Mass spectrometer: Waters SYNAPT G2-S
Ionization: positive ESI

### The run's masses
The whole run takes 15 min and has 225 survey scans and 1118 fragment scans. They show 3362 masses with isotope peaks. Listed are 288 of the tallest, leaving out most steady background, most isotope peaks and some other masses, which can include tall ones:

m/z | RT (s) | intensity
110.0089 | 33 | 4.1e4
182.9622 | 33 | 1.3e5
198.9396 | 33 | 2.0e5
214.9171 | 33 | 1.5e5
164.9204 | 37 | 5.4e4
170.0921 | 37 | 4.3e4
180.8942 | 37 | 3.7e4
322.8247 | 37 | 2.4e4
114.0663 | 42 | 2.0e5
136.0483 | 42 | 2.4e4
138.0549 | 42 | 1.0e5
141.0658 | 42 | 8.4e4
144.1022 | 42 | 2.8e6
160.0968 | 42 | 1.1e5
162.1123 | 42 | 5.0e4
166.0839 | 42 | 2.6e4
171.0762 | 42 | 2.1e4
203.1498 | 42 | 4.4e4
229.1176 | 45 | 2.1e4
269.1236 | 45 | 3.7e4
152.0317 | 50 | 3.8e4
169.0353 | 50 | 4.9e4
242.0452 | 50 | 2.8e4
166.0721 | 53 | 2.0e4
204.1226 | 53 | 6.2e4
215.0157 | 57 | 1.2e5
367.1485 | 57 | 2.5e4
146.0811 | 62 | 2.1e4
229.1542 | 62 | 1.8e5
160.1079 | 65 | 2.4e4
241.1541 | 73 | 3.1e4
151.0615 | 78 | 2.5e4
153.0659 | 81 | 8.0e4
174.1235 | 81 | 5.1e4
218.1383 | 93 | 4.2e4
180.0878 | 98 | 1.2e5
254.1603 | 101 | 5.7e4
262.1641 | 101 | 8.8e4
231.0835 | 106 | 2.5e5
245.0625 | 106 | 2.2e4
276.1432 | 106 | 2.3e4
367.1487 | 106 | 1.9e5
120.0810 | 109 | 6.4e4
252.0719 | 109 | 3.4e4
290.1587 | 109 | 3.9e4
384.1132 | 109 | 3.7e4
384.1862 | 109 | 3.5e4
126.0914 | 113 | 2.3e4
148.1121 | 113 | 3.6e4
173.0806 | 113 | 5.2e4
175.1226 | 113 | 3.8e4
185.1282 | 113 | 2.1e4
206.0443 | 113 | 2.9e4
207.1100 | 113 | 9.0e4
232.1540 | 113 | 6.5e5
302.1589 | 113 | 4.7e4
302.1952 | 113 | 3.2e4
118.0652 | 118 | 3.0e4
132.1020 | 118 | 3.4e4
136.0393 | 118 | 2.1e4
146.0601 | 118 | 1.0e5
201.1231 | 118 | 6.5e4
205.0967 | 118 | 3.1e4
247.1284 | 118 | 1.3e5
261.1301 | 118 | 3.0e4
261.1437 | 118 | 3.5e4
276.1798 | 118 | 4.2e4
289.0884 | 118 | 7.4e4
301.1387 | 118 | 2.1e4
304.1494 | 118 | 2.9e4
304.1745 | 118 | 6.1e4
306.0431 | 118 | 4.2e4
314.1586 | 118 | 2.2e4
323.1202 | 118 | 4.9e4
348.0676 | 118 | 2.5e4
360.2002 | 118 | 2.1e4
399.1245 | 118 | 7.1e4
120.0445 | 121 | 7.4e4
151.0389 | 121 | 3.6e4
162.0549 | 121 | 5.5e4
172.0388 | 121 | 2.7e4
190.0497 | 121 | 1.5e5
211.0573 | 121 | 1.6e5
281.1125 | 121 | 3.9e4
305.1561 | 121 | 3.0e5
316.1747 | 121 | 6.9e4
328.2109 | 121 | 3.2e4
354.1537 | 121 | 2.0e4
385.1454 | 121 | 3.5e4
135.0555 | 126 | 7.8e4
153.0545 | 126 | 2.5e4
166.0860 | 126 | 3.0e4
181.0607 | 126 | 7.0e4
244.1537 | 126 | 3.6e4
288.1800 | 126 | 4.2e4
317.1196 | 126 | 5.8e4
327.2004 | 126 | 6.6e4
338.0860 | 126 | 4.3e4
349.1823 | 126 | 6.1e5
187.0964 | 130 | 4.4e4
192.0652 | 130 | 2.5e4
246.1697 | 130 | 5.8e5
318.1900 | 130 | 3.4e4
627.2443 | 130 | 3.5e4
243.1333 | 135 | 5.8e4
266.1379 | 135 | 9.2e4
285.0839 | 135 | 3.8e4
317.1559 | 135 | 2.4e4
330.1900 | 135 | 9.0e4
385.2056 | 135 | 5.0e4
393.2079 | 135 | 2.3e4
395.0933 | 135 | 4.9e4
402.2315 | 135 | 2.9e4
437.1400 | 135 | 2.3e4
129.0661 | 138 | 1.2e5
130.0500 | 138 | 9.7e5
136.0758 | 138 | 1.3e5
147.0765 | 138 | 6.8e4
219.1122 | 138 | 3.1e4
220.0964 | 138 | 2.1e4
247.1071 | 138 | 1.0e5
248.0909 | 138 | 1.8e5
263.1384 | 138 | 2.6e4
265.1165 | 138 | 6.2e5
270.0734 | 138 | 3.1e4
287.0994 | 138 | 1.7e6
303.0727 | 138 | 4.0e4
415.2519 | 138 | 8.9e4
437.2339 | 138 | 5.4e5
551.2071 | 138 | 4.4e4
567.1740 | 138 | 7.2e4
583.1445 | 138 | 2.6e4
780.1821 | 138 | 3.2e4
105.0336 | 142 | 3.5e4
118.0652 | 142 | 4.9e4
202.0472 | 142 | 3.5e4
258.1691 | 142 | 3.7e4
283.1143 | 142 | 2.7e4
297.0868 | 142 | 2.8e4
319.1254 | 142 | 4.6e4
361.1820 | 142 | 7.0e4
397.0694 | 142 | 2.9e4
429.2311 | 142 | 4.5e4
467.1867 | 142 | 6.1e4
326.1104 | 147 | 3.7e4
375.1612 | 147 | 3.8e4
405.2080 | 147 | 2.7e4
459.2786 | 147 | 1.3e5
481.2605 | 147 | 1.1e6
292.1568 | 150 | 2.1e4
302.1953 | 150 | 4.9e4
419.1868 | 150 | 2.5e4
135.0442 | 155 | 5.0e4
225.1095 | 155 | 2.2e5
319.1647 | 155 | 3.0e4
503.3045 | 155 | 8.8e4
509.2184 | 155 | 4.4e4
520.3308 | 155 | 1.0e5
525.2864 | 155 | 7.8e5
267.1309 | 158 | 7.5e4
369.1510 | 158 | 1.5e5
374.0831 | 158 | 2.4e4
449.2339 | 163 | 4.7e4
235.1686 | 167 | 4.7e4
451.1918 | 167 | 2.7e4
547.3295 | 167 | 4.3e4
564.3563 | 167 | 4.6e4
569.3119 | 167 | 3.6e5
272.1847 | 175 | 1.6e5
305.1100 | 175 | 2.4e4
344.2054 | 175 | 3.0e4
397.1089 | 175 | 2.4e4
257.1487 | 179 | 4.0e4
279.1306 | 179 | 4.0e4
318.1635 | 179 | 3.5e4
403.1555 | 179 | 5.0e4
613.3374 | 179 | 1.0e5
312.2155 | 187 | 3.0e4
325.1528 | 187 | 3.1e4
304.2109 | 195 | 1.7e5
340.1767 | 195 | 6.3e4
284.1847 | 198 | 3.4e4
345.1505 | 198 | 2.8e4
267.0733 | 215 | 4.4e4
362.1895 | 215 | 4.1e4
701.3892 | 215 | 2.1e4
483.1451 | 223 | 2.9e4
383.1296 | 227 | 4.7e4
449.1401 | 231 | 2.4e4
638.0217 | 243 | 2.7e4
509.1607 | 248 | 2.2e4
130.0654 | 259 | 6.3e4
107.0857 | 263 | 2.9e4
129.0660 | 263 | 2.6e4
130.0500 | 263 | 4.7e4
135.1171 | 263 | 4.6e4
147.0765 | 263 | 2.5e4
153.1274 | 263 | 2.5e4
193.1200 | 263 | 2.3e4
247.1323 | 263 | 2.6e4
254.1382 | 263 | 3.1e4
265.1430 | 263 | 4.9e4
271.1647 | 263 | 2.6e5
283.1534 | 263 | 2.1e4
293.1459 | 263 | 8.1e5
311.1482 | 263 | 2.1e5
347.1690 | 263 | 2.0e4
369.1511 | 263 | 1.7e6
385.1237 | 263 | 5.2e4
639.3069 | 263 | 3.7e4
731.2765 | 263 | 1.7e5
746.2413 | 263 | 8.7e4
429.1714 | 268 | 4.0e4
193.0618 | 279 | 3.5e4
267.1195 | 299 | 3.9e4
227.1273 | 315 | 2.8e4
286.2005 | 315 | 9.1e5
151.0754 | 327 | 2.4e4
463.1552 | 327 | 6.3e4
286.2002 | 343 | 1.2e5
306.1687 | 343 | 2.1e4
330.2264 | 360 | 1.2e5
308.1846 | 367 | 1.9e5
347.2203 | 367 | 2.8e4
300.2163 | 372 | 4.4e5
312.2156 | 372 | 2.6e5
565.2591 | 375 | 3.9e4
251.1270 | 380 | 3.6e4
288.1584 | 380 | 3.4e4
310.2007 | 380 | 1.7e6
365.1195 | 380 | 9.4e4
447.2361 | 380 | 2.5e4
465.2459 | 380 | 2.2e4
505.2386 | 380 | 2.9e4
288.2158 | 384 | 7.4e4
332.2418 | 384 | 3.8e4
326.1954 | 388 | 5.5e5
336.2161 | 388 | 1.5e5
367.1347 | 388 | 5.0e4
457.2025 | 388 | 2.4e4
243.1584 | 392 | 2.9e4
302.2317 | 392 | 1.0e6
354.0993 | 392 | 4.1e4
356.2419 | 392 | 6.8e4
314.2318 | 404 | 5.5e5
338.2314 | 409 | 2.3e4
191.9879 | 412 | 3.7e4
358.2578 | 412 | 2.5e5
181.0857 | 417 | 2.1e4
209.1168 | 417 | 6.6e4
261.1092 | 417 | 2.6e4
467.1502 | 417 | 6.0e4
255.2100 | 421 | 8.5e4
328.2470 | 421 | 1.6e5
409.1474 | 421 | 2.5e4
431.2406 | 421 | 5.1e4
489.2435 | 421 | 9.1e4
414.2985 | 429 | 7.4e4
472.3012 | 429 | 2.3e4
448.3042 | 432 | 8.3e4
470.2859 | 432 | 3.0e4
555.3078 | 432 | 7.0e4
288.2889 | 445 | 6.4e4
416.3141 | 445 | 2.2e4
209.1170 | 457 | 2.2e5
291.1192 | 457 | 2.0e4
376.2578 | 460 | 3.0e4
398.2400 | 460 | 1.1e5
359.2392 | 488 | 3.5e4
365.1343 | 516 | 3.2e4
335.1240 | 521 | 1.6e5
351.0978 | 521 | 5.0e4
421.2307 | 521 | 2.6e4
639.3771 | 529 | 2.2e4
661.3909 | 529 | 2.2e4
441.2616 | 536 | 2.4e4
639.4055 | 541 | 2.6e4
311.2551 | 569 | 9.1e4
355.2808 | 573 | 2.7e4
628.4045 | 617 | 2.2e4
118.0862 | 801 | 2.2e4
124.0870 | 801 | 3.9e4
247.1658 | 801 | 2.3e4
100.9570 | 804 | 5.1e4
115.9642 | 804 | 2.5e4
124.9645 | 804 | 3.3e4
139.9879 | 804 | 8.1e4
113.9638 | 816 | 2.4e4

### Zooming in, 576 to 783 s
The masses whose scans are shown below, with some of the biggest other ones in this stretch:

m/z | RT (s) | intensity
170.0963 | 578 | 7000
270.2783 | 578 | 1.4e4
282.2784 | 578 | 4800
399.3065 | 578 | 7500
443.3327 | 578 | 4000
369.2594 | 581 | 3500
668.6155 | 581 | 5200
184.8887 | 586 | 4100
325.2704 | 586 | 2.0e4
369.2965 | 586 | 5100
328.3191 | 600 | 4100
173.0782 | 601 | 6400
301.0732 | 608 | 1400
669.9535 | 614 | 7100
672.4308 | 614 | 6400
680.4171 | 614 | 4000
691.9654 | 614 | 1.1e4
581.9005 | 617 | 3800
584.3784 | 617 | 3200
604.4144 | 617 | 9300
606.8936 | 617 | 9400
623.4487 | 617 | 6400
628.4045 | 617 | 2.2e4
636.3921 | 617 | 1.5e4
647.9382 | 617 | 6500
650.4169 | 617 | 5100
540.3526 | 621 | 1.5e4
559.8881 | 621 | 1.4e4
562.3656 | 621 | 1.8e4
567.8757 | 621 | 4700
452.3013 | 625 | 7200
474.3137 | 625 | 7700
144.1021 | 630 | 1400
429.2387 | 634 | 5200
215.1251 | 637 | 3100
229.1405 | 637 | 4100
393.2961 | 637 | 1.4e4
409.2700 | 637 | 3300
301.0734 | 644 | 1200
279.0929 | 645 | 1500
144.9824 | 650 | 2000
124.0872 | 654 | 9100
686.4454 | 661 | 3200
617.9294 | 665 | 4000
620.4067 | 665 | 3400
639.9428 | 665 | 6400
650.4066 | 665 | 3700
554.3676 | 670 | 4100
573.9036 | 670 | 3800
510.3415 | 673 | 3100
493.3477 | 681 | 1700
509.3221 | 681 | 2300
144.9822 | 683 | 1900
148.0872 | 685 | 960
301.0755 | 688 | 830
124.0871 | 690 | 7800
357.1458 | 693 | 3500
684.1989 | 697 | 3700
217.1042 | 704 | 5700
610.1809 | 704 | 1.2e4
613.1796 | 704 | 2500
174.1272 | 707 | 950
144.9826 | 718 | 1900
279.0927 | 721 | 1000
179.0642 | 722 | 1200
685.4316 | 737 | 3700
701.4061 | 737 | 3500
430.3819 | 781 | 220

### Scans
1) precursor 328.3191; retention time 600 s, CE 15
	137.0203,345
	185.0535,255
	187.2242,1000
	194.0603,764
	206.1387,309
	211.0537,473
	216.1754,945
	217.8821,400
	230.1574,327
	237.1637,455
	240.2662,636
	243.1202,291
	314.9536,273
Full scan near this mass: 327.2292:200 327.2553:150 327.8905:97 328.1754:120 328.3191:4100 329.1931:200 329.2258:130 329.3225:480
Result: Tentative composition C20H42NO2+. A better scan would help confirm this. Much of the strong signal is not assigned to this ion.

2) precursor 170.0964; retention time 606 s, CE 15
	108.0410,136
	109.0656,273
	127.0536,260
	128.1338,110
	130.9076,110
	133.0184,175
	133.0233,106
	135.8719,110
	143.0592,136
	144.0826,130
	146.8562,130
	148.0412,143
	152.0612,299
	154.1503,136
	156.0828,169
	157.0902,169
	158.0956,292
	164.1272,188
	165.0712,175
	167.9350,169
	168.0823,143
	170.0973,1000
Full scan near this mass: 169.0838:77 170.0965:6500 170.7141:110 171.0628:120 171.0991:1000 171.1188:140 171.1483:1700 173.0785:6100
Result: Tentative composition C12H12N+. Much of the strong signal is not assigned to this ion.

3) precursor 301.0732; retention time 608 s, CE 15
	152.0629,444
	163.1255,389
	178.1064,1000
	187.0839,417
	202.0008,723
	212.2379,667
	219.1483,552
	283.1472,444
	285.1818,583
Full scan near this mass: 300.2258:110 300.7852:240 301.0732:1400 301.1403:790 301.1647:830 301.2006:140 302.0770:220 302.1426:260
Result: Tentative composition C18H15NaOP+. Another ion of the same compound would help confirm this. Much of the strong signal is not assigned to this ion. The spectrum may be mixed.

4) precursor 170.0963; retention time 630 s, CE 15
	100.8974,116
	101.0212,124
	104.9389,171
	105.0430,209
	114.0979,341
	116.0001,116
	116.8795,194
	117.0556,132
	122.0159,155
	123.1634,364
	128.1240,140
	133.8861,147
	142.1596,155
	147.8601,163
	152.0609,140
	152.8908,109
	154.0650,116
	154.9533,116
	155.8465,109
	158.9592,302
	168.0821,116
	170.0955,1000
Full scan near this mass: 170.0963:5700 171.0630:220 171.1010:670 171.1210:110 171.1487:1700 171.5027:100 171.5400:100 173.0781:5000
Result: Tentative composition C12H12N+. A better scan would help confirm this. Much of the strong signal is not assigned to this ion.

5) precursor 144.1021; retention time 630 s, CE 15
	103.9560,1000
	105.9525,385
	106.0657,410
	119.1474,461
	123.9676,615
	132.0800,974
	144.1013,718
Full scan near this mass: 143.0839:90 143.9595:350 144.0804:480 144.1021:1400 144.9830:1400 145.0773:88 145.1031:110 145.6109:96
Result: Composition C7H14NO2+; not identified further. Much of the strong signal is not assigned to this ion. The spectrum may be mixed.

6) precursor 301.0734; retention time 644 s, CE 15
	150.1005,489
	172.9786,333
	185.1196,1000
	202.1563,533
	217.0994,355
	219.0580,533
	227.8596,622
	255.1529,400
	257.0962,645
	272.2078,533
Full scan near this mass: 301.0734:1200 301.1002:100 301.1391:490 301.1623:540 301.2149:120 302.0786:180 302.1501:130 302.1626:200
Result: Composition C18H15NaOP+; not identified further. Another ion of the same compound would help confirm this. Much of the strong signal is not assigned to this ion. The spectrum may be mixed.

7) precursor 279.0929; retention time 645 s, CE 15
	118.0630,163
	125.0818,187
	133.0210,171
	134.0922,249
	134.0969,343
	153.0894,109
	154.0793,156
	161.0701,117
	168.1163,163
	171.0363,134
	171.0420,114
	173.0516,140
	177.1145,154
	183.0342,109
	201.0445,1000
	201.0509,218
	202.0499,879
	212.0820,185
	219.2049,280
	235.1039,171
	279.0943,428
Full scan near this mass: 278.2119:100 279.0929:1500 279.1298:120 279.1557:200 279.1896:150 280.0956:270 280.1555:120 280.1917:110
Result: Composition C18H16OP+; not identified further. Much of the strong signal is not assigned to this ion.

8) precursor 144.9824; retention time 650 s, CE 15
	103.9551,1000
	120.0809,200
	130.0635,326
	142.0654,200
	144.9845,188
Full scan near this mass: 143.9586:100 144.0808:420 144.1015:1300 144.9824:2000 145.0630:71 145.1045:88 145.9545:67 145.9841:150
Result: Tentative composition C5H2N2NaS+. A better scan would help confirm this. Much of the strong signal is not assigned to this ion.

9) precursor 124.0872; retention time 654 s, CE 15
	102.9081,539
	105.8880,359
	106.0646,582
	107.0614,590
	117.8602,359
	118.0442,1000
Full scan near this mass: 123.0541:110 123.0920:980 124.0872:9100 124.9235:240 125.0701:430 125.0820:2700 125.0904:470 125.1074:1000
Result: Composition C6H10N3+; not identified further. A better scan would help confirm this. Much of the strong signal is not assigned to this ion.

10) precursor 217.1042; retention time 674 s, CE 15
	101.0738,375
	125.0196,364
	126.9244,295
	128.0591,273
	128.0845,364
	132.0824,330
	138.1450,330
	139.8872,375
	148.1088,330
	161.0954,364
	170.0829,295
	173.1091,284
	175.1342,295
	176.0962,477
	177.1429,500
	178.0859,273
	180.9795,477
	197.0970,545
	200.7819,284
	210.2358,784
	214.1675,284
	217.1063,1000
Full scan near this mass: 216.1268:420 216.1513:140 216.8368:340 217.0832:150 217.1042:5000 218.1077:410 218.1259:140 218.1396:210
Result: Mass differences fit HF to 197.0970. No formula scored well. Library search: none.

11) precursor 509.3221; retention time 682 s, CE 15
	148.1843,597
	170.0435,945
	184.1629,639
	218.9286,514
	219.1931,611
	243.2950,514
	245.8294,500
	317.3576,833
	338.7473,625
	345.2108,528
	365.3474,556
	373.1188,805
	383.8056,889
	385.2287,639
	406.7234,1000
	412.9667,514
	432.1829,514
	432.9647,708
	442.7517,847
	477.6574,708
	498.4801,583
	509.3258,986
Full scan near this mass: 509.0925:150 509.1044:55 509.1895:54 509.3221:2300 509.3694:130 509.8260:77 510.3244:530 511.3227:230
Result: Tentative composition C27H50KO6+. Another ion of the same compound would help confirm this. Much of the strong signal is not assigned to this ion.

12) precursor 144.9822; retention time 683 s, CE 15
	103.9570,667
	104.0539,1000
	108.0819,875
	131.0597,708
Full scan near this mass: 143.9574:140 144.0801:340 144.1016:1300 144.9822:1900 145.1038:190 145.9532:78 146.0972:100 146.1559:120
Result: Tentative composition C5H2N2NaS+. A better scan would help confirm this.

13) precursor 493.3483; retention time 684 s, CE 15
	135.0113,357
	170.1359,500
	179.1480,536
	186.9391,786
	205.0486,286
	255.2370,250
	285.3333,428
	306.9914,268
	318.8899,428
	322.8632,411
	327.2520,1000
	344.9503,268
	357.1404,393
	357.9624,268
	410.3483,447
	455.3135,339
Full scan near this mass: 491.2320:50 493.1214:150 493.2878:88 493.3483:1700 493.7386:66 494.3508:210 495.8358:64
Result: Tentative composition C27H50NaO6+. A better scan would help confirm this. Much of the strong signal is not assigned to this ion.

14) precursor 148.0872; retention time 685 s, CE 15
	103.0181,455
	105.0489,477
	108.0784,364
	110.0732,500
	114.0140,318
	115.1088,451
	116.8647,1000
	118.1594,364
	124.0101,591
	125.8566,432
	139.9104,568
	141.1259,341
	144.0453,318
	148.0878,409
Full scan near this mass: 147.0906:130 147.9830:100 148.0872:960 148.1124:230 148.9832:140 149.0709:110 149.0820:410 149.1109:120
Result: Tentative composition C8H10N3+. Another ion of the same compound would help confirm this. Much of the strong signal is not assigned to this ion. The spectrum may be mixed.

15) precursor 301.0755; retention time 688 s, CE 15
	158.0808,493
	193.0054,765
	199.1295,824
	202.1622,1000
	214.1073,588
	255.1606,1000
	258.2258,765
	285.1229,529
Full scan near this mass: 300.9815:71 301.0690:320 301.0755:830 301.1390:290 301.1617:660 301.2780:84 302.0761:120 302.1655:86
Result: Composition C18H15NaOP+; not identified further. Another ion of the same compound would help confirm this. Much of the strong signal is not assigned to this ion. The spectrum may be mixed.

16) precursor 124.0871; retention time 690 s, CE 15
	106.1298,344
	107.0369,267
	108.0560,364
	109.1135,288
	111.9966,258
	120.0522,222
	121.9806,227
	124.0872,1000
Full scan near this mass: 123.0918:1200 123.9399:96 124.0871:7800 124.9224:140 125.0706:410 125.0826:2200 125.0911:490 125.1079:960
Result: Tentative composition C6H10N3+.

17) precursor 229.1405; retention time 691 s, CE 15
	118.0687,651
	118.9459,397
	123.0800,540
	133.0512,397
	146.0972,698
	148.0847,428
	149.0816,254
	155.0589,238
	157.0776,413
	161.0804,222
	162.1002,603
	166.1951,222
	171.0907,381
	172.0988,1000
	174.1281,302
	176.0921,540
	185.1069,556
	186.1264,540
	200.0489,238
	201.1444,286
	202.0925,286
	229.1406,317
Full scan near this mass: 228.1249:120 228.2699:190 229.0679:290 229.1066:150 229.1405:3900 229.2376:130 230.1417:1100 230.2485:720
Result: No formula scored well. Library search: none.

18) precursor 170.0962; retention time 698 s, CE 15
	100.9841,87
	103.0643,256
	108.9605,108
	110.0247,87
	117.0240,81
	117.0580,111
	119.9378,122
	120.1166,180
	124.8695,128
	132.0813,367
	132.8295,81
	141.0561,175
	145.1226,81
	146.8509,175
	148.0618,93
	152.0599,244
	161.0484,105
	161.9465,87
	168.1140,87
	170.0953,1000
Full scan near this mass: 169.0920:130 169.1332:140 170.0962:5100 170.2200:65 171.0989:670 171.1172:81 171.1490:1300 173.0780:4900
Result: Tentative composition C12H12N+. A better scan would help confirm this.

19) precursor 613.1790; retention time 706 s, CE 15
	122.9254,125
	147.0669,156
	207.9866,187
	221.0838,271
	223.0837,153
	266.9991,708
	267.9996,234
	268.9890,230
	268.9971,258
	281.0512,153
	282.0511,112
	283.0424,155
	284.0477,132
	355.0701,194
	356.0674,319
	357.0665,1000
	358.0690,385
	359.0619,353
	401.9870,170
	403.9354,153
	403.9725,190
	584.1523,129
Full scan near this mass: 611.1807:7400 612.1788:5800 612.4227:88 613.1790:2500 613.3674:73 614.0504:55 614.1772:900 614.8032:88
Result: Candidate ion formulas, none certain: C19H34N4NaO17+, score 0.09. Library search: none.

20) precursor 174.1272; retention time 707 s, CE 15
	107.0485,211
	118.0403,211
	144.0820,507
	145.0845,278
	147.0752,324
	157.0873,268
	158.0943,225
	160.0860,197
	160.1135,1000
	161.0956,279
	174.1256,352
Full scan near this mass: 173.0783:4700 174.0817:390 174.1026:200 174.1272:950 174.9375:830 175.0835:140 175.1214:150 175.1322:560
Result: Low-mass fragments fit 144.0820 C10H10N+. No formula scored well. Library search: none. The spectrum may be mixed.

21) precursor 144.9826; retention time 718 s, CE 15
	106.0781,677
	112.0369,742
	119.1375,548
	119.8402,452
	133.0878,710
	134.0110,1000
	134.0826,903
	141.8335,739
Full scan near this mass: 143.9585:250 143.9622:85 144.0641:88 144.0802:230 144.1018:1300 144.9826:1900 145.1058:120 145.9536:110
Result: Tentative composition C5H2N2NaS+. A better scan would help confirm this. Much of the strong signal is not assigned to this ion.

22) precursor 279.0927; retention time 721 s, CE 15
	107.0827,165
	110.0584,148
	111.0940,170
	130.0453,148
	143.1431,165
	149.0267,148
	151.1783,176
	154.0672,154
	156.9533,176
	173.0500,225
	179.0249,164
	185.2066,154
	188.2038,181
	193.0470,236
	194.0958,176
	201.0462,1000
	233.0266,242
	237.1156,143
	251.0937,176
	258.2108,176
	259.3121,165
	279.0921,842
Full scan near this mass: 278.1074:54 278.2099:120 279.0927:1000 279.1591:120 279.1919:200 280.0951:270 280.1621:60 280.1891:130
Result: Composition C18H16OP+; not identified further. A better scan would help confirm this. Much of the strong signal is not assigned to this ion.

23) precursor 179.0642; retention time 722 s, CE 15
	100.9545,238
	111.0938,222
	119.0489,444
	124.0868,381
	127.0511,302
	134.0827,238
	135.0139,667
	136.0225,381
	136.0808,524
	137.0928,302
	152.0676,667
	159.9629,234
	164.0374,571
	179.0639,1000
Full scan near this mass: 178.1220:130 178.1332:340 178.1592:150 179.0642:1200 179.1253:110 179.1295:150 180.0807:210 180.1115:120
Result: Composition C9H11N2S+; not identified further. A better scan would help confirm this. Much of the strong signal is not assigned to this ion. The spectrum may be mixed.

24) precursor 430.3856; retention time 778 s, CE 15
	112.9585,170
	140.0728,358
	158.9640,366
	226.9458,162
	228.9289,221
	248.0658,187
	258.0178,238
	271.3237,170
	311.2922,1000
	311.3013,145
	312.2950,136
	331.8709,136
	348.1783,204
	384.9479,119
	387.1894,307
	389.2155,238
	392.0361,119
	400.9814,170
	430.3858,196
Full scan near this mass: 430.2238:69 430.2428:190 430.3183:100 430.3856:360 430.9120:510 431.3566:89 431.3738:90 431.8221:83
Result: Tentative composition C25H52NO4+. The call may need more than this one scan. Much of the strong signal is not assigned to this ion. The spectrum may be mixed.

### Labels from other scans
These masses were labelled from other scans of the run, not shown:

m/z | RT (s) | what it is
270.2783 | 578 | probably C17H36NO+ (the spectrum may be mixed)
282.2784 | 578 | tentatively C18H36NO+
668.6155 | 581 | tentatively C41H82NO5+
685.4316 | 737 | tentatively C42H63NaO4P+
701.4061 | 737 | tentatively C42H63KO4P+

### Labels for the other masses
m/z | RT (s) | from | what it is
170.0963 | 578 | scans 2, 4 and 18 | tentatively C12H12N+ (the spectrum may be mixed)
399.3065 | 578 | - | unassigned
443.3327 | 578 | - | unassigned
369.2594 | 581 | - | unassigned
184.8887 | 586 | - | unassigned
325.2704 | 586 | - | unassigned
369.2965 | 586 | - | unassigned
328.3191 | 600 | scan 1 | tentatively C20H42NO2+ (the spectrum may be mixed)
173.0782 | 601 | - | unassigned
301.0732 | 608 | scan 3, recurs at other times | tentatively C18H15NaOP+ (the spectrum may be mixed) (perhaps background, or a peak's tail)
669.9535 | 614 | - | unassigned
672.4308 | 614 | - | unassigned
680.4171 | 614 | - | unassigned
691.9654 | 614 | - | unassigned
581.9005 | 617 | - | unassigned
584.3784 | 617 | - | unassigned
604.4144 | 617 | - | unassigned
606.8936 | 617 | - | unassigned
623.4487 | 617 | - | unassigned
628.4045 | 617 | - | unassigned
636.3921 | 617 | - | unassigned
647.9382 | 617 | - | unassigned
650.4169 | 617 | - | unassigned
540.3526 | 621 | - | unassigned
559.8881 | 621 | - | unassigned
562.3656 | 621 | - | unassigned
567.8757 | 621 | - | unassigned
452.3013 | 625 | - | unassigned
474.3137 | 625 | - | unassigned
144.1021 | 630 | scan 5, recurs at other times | probably C7H14NO2+ (the spectrum may be mixed) (perhaps background, or a peak's tail)
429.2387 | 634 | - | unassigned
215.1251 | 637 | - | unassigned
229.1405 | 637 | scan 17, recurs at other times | unassigned (perhaps background, or a peak's tail)
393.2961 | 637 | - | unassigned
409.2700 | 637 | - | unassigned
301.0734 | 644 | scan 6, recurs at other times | probably C18H15NaOP+ (the spectrum may be mixed) (perhaps background, or a peak's tail)
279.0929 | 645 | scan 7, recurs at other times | probably C18H16OP+ (the spectrum may be mixed) (perhaps background, or a peak's tail)
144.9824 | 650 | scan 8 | tentatively C5H2N2NaS+ (the spectrum may be mixed)
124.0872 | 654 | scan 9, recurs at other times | probably C6H10N3+ (the spectrum may be mixed) (perhaps background, or a peak's tail)
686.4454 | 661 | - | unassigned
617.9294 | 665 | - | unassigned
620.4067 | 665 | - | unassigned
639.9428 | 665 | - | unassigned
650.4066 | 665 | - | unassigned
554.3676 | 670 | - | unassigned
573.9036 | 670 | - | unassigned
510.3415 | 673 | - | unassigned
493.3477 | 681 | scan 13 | tentatively C27H50NaO6+ (the spectrum may be mixed)
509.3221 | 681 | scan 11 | tentatively C27H50KO6+ (the spectrum may be mixed)
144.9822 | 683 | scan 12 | tentatively C5H2N2NaS+
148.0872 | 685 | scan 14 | tentatively C8H10N3+ (the spectrum may be mixed)
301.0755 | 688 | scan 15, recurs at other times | probably C18H15NaOP+ (the spectrum may be mixed) (perhaps background, or a peak's tail)
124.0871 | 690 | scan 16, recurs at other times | tentatively C6H10N3+ (perhaps background, or a peak's tail)
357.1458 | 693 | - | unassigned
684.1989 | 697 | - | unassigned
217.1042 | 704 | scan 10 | unassigned
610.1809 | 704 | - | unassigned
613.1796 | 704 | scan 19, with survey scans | probably an isotope peak of 610.1809
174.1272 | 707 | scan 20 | unassigned
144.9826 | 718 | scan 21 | tentatively C5H2N2NaS+ (the spectrum may be mixed)
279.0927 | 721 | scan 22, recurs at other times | probably C18H16OP+ (the spectrum may be mixed) (perhaps background, or a peak's tail)
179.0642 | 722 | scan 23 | probably C9H11N2S+ (the spectrum may be mixed)
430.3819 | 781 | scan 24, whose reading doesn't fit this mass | unassigned